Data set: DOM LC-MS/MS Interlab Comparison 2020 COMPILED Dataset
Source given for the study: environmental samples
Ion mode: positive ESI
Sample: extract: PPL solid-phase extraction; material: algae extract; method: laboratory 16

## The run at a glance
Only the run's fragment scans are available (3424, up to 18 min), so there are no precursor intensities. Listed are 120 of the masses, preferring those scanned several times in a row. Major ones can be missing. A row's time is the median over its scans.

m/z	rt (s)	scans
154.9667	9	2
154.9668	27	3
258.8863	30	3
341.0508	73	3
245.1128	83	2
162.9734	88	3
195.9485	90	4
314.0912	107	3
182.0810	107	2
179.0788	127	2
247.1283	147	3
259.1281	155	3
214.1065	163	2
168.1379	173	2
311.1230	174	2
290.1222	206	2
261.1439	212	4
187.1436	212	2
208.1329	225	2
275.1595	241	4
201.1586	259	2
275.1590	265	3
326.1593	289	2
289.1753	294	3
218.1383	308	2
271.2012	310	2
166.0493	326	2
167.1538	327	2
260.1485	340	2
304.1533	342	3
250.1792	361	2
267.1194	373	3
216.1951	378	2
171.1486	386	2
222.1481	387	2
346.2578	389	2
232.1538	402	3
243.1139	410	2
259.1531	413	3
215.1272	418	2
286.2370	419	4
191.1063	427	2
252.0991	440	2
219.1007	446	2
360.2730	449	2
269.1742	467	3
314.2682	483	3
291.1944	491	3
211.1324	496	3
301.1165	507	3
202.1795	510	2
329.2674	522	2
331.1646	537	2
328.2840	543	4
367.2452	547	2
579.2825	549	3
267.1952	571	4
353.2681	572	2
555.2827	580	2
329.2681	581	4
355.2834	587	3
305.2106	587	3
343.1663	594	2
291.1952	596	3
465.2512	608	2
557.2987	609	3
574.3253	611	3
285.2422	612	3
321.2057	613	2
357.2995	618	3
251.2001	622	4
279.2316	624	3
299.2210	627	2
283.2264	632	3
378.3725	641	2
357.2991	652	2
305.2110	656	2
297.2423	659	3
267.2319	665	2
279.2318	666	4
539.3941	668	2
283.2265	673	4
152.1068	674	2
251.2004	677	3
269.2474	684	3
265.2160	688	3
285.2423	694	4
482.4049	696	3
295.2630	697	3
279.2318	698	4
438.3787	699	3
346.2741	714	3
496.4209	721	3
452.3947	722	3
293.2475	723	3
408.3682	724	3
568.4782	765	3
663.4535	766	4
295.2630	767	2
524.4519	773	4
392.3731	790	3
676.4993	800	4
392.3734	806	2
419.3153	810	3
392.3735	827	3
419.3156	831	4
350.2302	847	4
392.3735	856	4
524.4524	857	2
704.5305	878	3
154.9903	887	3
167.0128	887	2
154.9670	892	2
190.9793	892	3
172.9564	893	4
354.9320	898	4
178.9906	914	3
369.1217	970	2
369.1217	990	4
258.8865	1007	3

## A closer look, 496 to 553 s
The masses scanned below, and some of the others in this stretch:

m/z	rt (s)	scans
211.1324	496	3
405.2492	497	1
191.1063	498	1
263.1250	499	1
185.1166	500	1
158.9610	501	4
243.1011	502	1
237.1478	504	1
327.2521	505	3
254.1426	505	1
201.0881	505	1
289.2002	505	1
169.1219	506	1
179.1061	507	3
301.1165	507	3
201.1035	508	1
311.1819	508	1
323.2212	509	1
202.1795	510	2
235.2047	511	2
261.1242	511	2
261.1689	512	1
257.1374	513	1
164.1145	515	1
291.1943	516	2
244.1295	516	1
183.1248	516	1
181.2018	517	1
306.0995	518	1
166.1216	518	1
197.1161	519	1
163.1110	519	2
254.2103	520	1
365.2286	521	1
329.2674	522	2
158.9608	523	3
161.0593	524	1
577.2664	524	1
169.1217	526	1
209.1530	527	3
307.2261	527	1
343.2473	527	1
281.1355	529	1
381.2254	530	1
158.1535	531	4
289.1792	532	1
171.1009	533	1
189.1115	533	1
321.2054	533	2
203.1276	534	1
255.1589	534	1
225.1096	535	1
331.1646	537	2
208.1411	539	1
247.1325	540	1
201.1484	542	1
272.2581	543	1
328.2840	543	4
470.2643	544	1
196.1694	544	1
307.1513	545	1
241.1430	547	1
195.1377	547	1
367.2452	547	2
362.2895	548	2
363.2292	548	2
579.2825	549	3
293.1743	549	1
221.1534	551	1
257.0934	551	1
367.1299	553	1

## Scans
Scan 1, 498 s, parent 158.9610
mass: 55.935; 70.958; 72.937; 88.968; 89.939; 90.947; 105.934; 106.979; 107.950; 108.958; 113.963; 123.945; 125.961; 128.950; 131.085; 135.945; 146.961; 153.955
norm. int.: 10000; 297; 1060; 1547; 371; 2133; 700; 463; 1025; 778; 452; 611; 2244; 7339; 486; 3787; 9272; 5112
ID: Reads as inorganic or metal-containing ion. (p = 0.80)

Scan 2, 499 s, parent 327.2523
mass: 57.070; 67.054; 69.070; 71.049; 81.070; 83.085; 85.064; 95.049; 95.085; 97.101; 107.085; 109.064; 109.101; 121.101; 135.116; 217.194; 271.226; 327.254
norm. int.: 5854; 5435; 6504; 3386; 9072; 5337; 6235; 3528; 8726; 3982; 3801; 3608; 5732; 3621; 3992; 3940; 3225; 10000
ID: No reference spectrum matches. No formula scored well. By mass alone: 135.116 C10H15+, 121.101 C9H13+, 109.101 C8H13+, 107.085 C8H11+, 97.101 C7H13+, 95.085 C7H11+, 83.085 C6H11+, 81.070 C6H9+, 69.070 C5H9+, 67.054 C5H7+, 57.070 C4H9+.

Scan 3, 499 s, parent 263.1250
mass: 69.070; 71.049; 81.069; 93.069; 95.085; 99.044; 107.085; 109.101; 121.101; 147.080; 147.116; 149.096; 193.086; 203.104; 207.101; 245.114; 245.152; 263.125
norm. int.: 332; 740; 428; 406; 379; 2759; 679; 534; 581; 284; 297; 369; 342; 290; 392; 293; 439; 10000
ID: Ion C13H20NaO4+, likely [M+Na]+ of C13H20O4; structure open. (p = 0.98).
Peaks: 263.125 precursor; 245.114 C13H18NaO3+ (H2O lost); 207.101 C12H15O3+; 203.104 C11H16NaO2+ (C2H4O2 lost); 193.086 C11H13O3+; 149.096 C10H13O+; 147.116 C11H15+; 147.080 C10H11O+; 121.101 C9H13+; 109.101 C8H13+; 107.085 C8H11+; 99.044 C5H7O2+; 95.085 C7H11+; 93.069 C7H9+; 81.069 C6H9+; 71.049 C4H7O+; 69.070 C5H9+

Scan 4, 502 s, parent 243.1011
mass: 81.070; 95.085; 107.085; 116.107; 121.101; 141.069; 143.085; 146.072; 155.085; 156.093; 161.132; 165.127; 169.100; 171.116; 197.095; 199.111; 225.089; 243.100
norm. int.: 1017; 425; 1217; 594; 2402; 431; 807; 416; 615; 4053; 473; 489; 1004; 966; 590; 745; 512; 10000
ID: Ion formula C15H15O3+; adduct and structure open. (p = 1.00).
Peaks: 243.100 precursor; 199.111 C14H15O+ (CO2 lost); 197.095 C14H13O+ (CH2O2 lost); 171.116 C13H15+ (C2O3 lost); 169.100 C13H13+ (C2H2O3 lost); 156.093 C12H12+•; 155.085 C12H11+ (C3H4O3 lost); 146.072 C10H10O+•; 143.085 C11H11+; 141.069 C11H9+; 107.085 C8H11+; 95.085 C7H11+; 81.070 C6H9+

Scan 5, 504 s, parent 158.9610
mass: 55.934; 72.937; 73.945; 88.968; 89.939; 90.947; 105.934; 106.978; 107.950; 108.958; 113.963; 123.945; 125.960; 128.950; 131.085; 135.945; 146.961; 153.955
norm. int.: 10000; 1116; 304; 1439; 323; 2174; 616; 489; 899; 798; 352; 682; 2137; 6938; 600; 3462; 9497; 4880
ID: Reads as inorganic or metal-containing ion. (p = 0.80)

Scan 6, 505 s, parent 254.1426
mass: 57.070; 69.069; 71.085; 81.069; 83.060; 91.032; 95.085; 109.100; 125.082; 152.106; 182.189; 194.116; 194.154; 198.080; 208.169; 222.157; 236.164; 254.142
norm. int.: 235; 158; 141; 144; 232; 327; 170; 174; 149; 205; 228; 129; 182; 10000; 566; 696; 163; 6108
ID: [M+H]+ of C11H19N5S; probably Irgarol, CSc1nc(NC2CC2)nc(NC(C)(C)C)n1 or a near isomer. (p = 0.80). Likely class: Triazines.
Peaks: 254.142 precursor; 198.080 C7H12N5S+ (C4H8 lost)
Possible structures for C11H19N5S [M+H]+ (probability): 25% Irgarol, CSc1nc(NC2CC2)nc(NC(C)(C)C)n1; 6% C=CCNc1nc(NC(C)(C)C)nc(SC)n1 (in silico); 69% other

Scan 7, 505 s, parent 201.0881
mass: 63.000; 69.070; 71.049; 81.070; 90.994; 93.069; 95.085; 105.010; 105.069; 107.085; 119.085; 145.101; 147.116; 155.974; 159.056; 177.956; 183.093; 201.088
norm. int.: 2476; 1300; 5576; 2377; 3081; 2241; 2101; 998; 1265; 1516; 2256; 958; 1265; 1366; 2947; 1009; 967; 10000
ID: Ion C11H14NaO2+, likely [M+Na]+ of C11H14O2; structure open. This ion alone may not settle the call. (p = 0.70).
Peaks: 201.088 precursor; 119.085 C9H11+ (C2H3NaO2 lost); 107.085 C8H11+ (C3H3NaO2 lost); 105.069 C8H9+ (C3H5NaO2 lost); 95.085 C7H11+; 93.069 C7H9+; 81.070 C6H9+; 71.049 C4H7O+; 69.070 C5H9+

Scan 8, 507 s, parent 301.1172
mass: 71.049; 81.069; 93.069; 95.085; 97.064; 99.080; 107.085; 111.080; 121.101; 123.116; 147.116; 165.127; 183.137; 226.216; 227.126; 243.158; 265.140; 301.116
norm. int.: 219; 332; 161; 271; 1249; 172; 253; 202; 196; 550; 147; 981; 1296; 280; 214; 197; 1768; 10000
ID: Ion C13H23ClNaO4+, likely [M+Na]+ of C13H23ClO4; structure open. (p = 0.82).
Peaks: 301.116 precursor; 265.140 C13H22NaO4+ (HCl lost); 243.158 C13H23O4+ (ClNa lost); 183.137 C11H19O2+; 165.127 C11H17O+; 147.116 C11H15+; 123.116 C9H15+; 121.101 C9H13+; 111.080 C7H11O+; 107.085 C8H11+; 99.080 C6H11O+; 97.064 C6H9O+; 95.085 C7H11+; 93.069 C7H9+; 81.069 C6H9+; 71.049 C4H7O+

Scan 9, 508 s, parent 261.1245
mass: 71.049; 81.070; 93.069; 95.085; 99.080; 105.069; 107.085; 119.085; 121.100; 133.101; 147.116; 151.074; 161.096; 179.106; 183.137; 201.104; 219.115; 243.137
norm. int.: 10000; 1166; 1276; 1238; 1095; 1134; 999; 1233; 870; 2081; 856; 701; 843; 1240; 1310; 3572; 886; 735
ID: Best ion formula, uncertain: C14H17N2O3+. This spectrum alone may not be enough to confirm it. (p = 0.79).
Peaks: 179.106 C11H15O2+ (C3H2N2O lost); 161.096 C11H13O+; 151.074 C9H11O2+; 147.116 C11H15+; 133.101 C10H13+; 121.100 C9H13+; 119.085 C9H11+; 107.085 C8H11+; 105.069 C8H9+; 99.080 C6H11O+; 95.085 C7H11+; 93.069 C7H9+; 81.070 C6H9+; 71.049 C4H7O+
Possible structures for C14H16N2O3 [M+H]+ (probability): 10% O=C(O)CCCNCC(=O)c1c[nH]c2ccccc12 (in silico); 5% N-(4-acetylphenyl)-2-(2-oxopyrrolidin-1-yl)acetamide, CC(=O)c1ccc(NC(=O)CN2CCCC2=O)cc1; 85% other

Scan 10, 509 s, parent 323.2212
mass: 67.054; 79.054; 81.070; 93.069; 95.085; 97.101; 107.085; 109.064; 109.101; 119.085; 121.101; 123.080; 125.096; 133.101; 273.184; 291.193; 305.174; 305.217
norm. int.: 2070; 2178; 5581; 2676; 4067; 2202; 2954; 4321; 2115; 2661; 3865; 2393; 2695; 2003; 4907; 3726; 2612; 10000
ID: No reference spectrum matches. No formula scored well. By mass alone: 133.101 C10H13+, 121.101 C9H13+, 119.085 C9H11+, 109.101 C8H13+, 107.085 C8H11+, 97.101 C7H13+, 95.085 C7H11+, 93.069 C7H9+, 81.070 C6H9+, 79.054 C6H7+, 67.054 C5H7+.

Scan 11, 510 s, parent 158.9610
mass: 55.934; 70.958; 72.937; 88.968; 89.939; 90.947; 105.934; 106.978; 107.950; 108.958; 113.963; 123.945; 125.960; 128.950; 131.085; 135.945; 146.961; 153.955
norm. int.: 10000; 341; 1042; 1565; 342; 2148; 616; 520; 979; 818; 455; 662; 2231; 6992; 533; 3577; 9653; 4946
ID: Reads as inorganic or metal-containing ion. (p = 0.80)

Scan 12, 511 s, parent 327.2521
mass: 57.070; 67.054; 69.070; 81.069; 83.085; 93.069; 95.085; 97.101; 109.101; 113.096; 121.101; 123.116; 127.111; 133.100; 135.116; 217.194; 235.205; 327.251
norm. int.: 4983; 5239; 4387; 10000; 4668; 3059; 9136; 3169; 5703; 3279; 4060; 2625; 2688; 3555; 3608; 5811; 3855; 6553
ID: Tentatively the lipid MG 16:2 (C19H34O4, [M+H]+). (p = 0.67).
Peaks: 327.251 precursor; 235.205 C16H27O+ (C3H8O3 lost); 217.194 C16H25+; 135.116 C10H15+; 133.100 C10H13+; 127.111 C8H15O+; 123.116 C9H15+; 121.101 C9H13+; 113.096 C7H13O+; 109.101 C8H13+; 97.101 C7H13+; 95.085 C7H11+; 93.069 C7H9+; 83.085 C6H11+; 81.069 C6H9+; 69.070 C5H9+; 67.054 C5H7+; 57.070 C4H9+

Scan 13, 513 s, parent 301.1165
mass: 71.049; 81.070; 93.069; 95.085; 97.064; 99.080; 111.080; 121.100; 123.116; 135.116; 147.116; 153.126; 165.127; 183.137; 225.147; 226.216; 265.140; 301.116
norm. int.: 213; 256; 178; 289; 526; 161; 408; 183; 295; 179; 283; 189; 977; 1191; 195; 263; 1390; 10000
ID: Ion C13H23ClNaO4+, likely [M+Na]+ of C13H23ClO4; structure open. (p = 0.92).
Peaks: 301.116 precursor; 265.140 C13H22NaO4+ (HCl lost); 225.147 C13H21O3+; 183.137 C11H19O2+; 165.127 C11H17O+; 153.126 C10H17O+; 147.116 C11H15+; 135.116 C10H15+; 123.116 C9H15+; 121.100 C9H13+; 111.080 C7H11O+; 99.080 C6H11O+; 97.064 C6H9O+; 95.085 C7H11+; 93.069 C7H9+; 81.070 C6H9+; 71.049 C4H7O+

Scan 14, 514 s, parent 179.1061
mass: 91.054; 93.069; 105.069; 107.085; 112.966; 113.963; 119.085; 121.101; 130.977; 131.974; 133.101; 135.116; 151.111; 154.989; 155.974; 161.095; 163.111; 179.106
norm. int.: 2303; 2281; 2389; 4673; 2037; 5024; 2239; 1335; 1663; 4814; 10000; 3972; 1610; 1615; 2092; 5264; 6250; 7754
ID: Ion C11H15O2+, likely [M+H]+ of C11H14O2; structure open. This scan alone may not settle the call. (p = 0.72).
Peaks: 179.106 precursor; 161.095 C11H13O+ (H2O lost); 151.111 C10H15O+ (CO lost); 135.116 C10H15+ (CO2 lost); 133.101 C10H13+ (CH2O2 lost); 121.101 C9H13+ (C2H2O2 lost); 119.085 C9H11+ (C2H4O2 lost); 107.085 C8H11+ (C3H4O2 lost); 105.069 C8H9+ (C3H6O2 lost); 93.069 C7H9+ (C4H6O2 lost); 91.054 C7H7+ (C4H8O2 lost)
Possible structures (probability): 17% Loliolide, CC1(C)CC(O)CC2(C)OC(=O)C=C12 as [M+H-H2O]+; 3% 4a,7-dimethyl-6,8a-dihydro-5H-chromen-2-one, CC1=CC2OC(=O)C=CC2(C)CC1 as [M+H]+; 80% other

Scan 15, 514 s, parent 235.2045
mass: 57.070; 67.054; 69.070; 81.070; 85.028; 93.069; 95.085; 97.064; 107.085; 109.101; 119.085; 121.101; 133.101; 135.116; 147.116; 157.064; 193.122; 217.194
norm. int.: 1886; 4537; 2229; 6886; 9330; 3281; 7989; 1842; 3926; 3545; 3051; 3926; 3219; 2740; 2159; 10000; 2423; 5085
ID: Ion formula C16H27O+; adduct and structure open. (p = 0.97).
Peaks: 217.194 C16H25+ (H2O lost); 147.116 C11H15+ (C5H12O lost); 135.116 C10H15+; 133.101 C10H13+; 121.101 C9H13+; 119.085 C9H11+; 109.101 C8H13+; 107.085 C8H11+; 97.064 C6H9O+; 95.085 C7H11+; 93.069 C7H9+; 81.070 C6H9+; 69.070 C5H9+; 67.054 C5H7+; 57.070 C4H9+

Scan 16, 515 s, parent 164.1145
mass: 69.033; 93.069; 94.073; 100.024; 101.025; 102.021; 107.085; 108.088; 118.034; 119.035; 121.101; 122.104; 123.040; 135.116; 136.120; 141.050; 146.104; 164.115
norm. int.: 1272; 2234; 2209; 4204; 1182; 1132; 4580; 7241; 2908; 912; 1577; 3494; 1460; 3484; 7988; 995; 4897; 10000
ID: Ion formula C11H15O+; adduct and structure open. What was isolated is the M+1 isotope of that ion.

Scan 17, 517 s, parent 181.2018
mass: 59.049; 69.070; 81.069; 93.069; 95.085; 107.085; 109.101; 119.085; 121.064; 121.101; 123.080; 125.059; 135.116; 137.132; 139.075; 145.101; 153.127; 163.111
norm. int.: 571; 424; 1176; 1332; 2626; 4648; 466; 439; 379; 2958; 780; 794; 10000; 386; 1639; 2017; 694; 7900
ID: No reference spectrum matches. No formula scored well.

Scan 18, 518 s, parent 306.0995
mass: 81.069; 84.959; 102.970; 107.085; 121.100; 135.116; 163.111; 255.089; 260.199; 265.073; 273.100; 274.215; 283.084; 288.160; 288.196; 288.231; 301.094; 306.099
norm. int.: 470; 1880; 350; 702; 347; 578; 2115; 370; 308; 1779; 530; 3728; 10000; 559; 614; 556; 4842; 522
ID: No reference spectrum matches. No formula scored well. By mass alone: 135.116 C10H15+, 107.085 C8H11+.

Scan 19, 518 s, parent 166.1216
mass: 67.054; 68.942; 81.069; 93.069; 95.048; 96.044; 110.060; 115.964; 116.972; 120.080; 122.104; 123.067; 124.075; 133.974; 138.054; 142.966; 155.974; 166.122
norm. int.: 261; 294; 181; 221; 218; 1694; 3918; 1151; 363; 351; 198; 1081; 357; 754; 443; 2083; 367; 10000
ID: Ion formula C10H16NO+; adduct and structure open. (p = 0.96).
Peaks: 166.122 precursor; 124.075 C7H10NO+ (C3H6 lost); 123.067 C7H9NO+•; 120.080 C8H10N+ (C2H6O lost); 110.060 C6H8NO+ (C4H8 lost); 96.044 C5H6NO+ (C5H10 lost); 95.048 C6H7O+ (C4H9N lost); 93.069 C7H9+ (C3H7NO lost); 81.069 C6H9+ (C4H7NO lost); 67.054 C5H7+ (C5H9NO lost)

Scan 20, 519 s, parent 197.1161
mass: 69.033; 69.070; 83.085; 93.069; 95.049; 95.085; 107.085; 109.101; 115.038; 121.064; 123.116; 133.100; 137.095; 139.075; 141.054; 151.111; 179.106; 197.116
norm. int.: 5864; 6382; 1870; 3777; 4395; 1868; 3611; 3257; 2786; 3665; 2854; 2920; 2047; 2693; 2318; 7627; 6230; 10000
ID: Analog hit: 5-(6-Methyl-6-hydroxyheptyl)furan-2(5H)-one | CC(C)(O)CCCCCC1C=CC(=O)O1 | [M+H-H2O]+ | delta +1.9793 | +O -CH2. That gives C11H17O3+. The link is tentative.
Peaks: 197.116 precursor; 179.106 C11H15O2+ (H2O lost); 151.111 C10H15O+ (CH2O2 lost); 141.054 C7H9O3+ (C4H8 lost); 139.075 C8H11O2+ (C3H6O lost); 137.095 C9H13O+ (C2H4O2 lost); 133.100 C10H13+ (CH2O2 + H2O lost); 123.116 C9H15+ (C2H2O3 lost); 121.064 C8H9O+ (C3H8O2 lost); 115.038 C5H7O3+ (C6H10 lost); 109.101 C8H13+ (C3H4O3 lost); 107.085 C8H11+ (C3H6O3 lost); 95.085 C7H11+; 95.049 C6H7O+; 93.069 C7H9+; 83.085 C6H11+; 69.070 C5H9+; 69.033 C4H5O+

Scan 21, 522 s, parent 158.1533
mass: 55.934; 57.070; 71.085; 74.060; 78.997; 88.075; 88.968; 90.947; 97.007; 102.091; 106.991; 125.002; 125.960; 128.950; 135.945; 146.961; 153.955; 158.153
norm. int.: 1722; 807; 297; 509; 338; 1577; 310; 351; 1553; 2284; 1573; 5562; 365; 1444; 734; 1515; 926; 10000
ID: Ion C9H20NO+, likely [M+H]+ of C9H19NO; structure open.

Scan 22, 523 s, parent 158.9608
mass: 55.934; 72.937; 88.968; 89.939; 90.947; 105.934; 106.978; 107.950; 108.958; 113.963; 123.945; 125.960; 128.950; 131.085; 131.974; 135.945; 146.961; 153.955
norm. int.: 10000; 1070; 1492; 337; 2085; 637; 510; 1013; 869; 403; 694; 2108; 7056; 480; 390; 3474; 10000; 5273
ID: Reads as inorganic or metal-containing ion. (p = 0.80)

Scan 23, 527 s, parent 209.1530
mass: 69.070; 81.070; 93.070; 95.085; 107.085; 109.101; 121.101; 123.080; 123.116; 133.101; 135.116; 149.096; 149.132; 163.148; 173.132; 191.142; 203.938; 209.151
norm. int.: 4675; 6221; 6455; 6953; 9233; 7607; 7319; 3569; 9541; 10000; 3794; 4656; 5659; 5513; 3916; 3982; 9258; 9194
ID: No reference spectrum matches. No formula scored well. Mass differences fit H2O to 191.142, 2 H2O to 173.132, CH2O2 to 163.148, C2H4O2 to 149.132. By mass alone: 163.148 C12H19+, 149.132 C11H17+, 135.116 C10H15+, 133.101 C10H13+, 123.116 C9H15+, 123.080 C8H11O+, 121.101 C9H13+, 109.101 C8H13+, 107.085 C8H11+, 95.085 C7H11+, 93.070 C7H9+, 81.070 C6H9+, 69.070 C5H9+.

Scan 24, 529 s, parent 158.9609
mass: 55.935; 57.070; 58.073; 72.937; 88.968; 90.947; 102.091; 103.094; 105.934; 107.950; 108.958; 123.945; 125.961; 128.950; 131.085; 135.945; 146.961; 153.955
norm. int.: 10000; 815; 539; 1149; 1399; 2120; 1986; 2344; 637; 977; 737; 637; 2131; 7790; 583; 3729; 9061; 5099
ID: Reads as inorganic or metal-containing ion. (p = 0.80)

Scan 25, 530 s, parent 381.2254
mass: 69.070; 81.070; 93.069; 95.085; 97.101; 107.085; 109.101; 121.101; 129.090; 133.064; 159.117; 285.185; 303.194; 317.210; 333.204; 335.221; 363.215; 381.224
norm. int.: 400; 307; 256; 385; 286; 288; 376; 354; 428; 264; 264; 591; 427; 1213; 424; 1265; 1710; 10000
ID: Ion C21H33O6+, likely [M+H]+ of C21H32O6; structure open. (p = 0.82).
Peaks: 381.224 precursor; 363.215 C21H31O5+ (H2O lost); 335.221 C20H31O4+ (CH2O2 lost); 333.204 C20H29O4+ (CH4O2 lost); 317.210 C20H29O3+ (CH2O2 + H2O lost); 303.194 C19H27O3+ (C2H6O3 lost); 285.185 C19H25O2+; 159.117 C12H15+; 133.064 C9H9O+; 129.090 C7H13O2+; 121.101 C9H13+; 109.101 C8H13+; 107.085 C8H11+; 97.101 C7H13+; 95.085 C7H11+; 93.069 C7H9+; 81.070 C6H9+; 69.070 C5H9+

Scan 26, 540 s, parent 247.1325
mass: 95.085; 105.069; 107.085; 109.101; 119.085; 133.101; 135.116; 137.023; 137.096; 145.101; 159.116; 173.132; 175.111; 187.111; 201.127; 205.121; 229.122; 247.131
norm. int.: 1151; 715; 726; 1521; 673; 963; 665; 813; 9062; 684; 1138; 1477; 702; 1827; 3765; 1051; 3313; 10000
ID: Ion formula C15H19O3+; adduct and structure open. (p = 1.00).
Peaks: 247.131 precursor; 229.122 C15H17O2+ (H2O lost); 205.121 C13H17O2+ (C2H2O lost); 201.127 C14H17O+ (CH2O2 lost); 187.111 C13H15O+ (C2H4O2 lost); 175.111 C12H15O+ (C3H4O2 lost); 173.132 C13H17+ (C2H2O3 lost); 159.116 C12H15+ (C3H4O3 lost); 145.101 C11H13+; 137.096 C9H13O+; 137.023 C7H5O3+; 135.116 C10H15+; 133.101 C10H13+; 119.085 C9H11+; 109.101 C8H13+; 107.085 C8H11+; 105.069 C8H9+; 95.085 C7H11+

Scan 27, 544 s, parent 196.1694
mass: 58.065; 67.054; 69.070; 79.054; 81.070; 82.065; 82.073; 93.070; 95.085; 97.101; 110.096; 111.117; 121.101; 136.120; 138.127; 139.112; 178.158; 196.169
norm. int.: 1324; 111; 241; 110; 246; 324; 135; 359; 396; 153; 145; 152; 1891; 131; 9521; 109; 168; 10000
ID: Ion formula C12H22NO+; adduct and structure open. (p = 1.00).
Peaks: 196.169 precursor; 138.127 C9H16N+ (C3H6O lost); 121.101 C9H13+ (C3H9NO lost); 95.085 C7H11+; 58.065 C3H8N+

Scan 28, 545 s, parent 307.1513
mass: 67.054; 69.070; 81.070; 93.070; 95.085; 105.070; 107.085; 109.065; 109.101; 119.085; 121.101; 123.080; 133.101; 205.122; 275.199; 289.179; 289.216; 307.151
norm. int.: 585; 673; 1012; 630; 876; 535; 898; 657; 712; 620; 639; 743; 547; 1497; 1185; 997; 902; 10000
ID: Ion formula C15H24NaO5+; adduct and structure open. This ion alone may not settle the call. (p = 0.93).
Peaks: 307.151 precursor; 205.122 C13H17O2+; 133.101 C10H13+; 123.080 C8H11O+; 121.101 C9H13+; 119.085 C9H11+; 109.101 C8H13+; 109.065 C7H9O+; 107.085 C8H11+; 105.070 C8H9+; 95.085 C7H11+; 93.070 C7H9+; 81.070 C6H9+; 69.070 C5H9+; 67.054 C5H7+

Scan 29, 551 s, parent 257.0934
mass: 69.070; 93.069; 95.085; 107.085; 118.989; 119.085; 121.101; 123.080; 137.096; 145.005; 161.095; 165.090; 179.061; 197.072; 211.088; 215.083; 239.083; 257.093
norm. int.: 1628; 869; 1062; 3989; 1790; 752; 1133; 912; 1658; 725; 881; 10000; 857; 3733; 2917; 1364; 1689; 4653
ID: Ion formula C13H18ClO3+; adduct and structure open. (p = 0.94).
Peaks: 257.093 precursor; 239.083 C13H16ClO2+ (H2O lost); 215.083 C11H16ClO2+ (C2H2O lost); 211.088 C12H16ClO+ (CH2O2 lost); 197.072 C11H14ClO+ (C2H4O2 lost); 179.061 C11H12Cl+ (C2H6O3 lost); 165.090 C10H13O2+ (C3H5ClO lost); 161.095 C11H13O+ (C2H5ClO2 lost); 145.005 C6H6ClO2+; 137.096 C9H13O+; 123.080 C8H11O+; 121.101 C9H13+; 119.085 C9H11+; 118.989 C4H4ClO2+; 107.085 C8H11+; 95.085 C7H11+; 93.069 C7H9+; 69.070 C5H9+

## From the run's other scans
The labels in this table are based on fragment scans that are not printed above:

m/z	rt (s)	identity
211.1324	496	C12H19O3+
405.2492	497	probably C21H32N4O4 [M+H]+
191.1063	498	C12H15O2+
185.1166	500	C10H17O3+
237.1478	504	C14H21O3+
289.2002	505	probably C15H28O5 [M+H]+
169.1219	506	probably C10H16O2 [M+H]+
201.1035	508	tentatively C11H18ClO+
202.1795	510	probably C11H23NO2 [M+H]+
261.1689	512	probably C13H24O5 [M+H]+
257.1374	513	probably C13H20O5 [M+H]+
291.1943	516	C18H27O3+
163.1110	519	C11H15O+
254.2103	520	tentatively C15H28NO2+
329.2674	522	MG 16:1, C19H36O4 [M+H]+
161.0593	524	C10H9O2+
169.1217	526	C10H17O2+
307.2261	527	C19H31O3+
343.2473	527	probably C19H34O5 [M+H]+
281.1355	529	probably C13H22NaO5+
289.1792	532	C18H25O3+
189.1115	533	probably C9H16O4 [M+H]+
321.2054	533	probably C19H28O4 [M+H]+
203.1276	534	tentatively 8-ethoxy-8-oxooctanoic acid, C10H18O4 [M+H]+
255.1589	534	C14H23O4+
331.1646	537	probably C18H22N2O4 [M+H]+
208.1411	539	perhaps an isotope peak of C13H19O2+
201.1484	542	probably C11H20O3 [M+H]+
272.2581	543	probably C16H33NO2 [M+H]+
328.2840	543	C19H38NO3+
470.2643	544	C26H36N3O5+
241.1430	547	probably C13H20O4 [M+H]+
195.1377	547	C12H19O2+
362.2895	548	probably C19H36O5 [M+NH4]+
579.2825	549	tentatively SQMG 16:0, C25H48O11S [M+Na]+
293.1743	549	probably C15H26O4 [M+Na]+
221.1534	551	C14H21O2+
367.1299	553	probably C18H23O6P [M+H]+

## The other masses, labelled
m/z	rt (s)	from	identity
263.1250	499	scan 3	probably C13H20O4 [M+Na]+
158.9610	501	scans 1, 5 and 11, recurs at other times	probably an inorganic or metal-containing ion (perhaps background, or a peak's tail)
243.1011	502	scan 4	C15H15O3+
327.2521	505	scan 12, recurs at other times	tentatively MG 16:2, C19H34O4 [M+H]+ (perhaps background, or a peak's tail)
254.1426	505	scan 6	likely Irgarol or an isomer, C11H19N5S [M+H]+
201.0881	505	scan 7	probably C11H14O2 [M+Na]+
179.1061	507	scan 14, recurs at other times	probably C11H14O2 [M+H]+ (perhaps background, or a peak's tail)
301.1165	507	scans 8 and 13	probably C13H23ClO4 [M+Na]+
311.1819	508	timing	probably [M+Na]+ of the molecule that gives 289.2002 (C15H28O5)
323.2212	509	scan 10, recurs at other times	unknown (perhaps background, or a peak's tail)
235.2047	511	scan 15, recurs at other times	C16H27O+ (perhaps background, or a peak's tail)
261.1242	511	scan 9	tentatively C14H17N2O3+
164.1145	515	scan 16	perhaps an isotope peak of C11H15O+
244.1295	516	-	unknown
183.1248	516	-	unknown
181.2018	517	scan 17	unknown
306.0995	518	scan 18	unknown
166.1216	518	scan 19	C10H16NO+
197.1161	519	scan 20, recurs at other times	C11H17O3+ (perhaps background, or a peak's tail)
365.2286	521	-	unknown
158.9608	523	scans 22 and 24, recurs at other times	probably an inorganic or metal-containing ion (perhaps background, or a peak's tail)
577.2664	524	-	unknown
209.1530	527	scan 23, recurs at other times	unknown (perhaps background, or a peak's tail)
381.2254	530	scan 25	probably C21H32O6 [M+H]+
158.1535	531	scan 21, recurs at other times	probably C9H19NO [M+H]+ (perhaps background, or a peak's tail)
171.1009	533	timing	probably [M+H-H2O]+ of the molecule that gives 189.1115 (C9H16O4)
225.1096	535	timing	probably [M+Na]+ of the molecule that gives 203.1276 (tentatively 8-ethoxy-8-oxooctanoic acid)
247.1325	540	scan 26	C15H19O3+
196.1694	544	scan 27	C12H22NO+
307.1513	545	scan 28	probably C15H24NaO5+
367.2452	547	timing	probably [M+Na]+ of the molecule that gives 362.2895 (C19H36O5)
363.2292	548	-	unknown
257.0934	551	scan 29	C13H18ClO3+

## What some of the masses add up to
- At 505 s, 2 masses probably come from one molecule, C15H28O5: 289.2002 [M+H]+ and 311.1819 [M+Na]+.
- At 533 s, 2 masses probably come from one molecule, C9H16O4: 189.1115 [M+H]+ and 171.1009 [M+H-H2O]+.
- At 534 s, 2 masses probably come from one molecule, tentatively 8-ethoxy-8-oxooctanoic acid (C10H18O4): 203.1276 [M+H]+ and 225.1096 [M+Na]+.
- At 548 s, 2 masses probably come from one molecule, C19H36O5: 362.2895 [M+NH4]+ and 367.2452 [M+Na]+.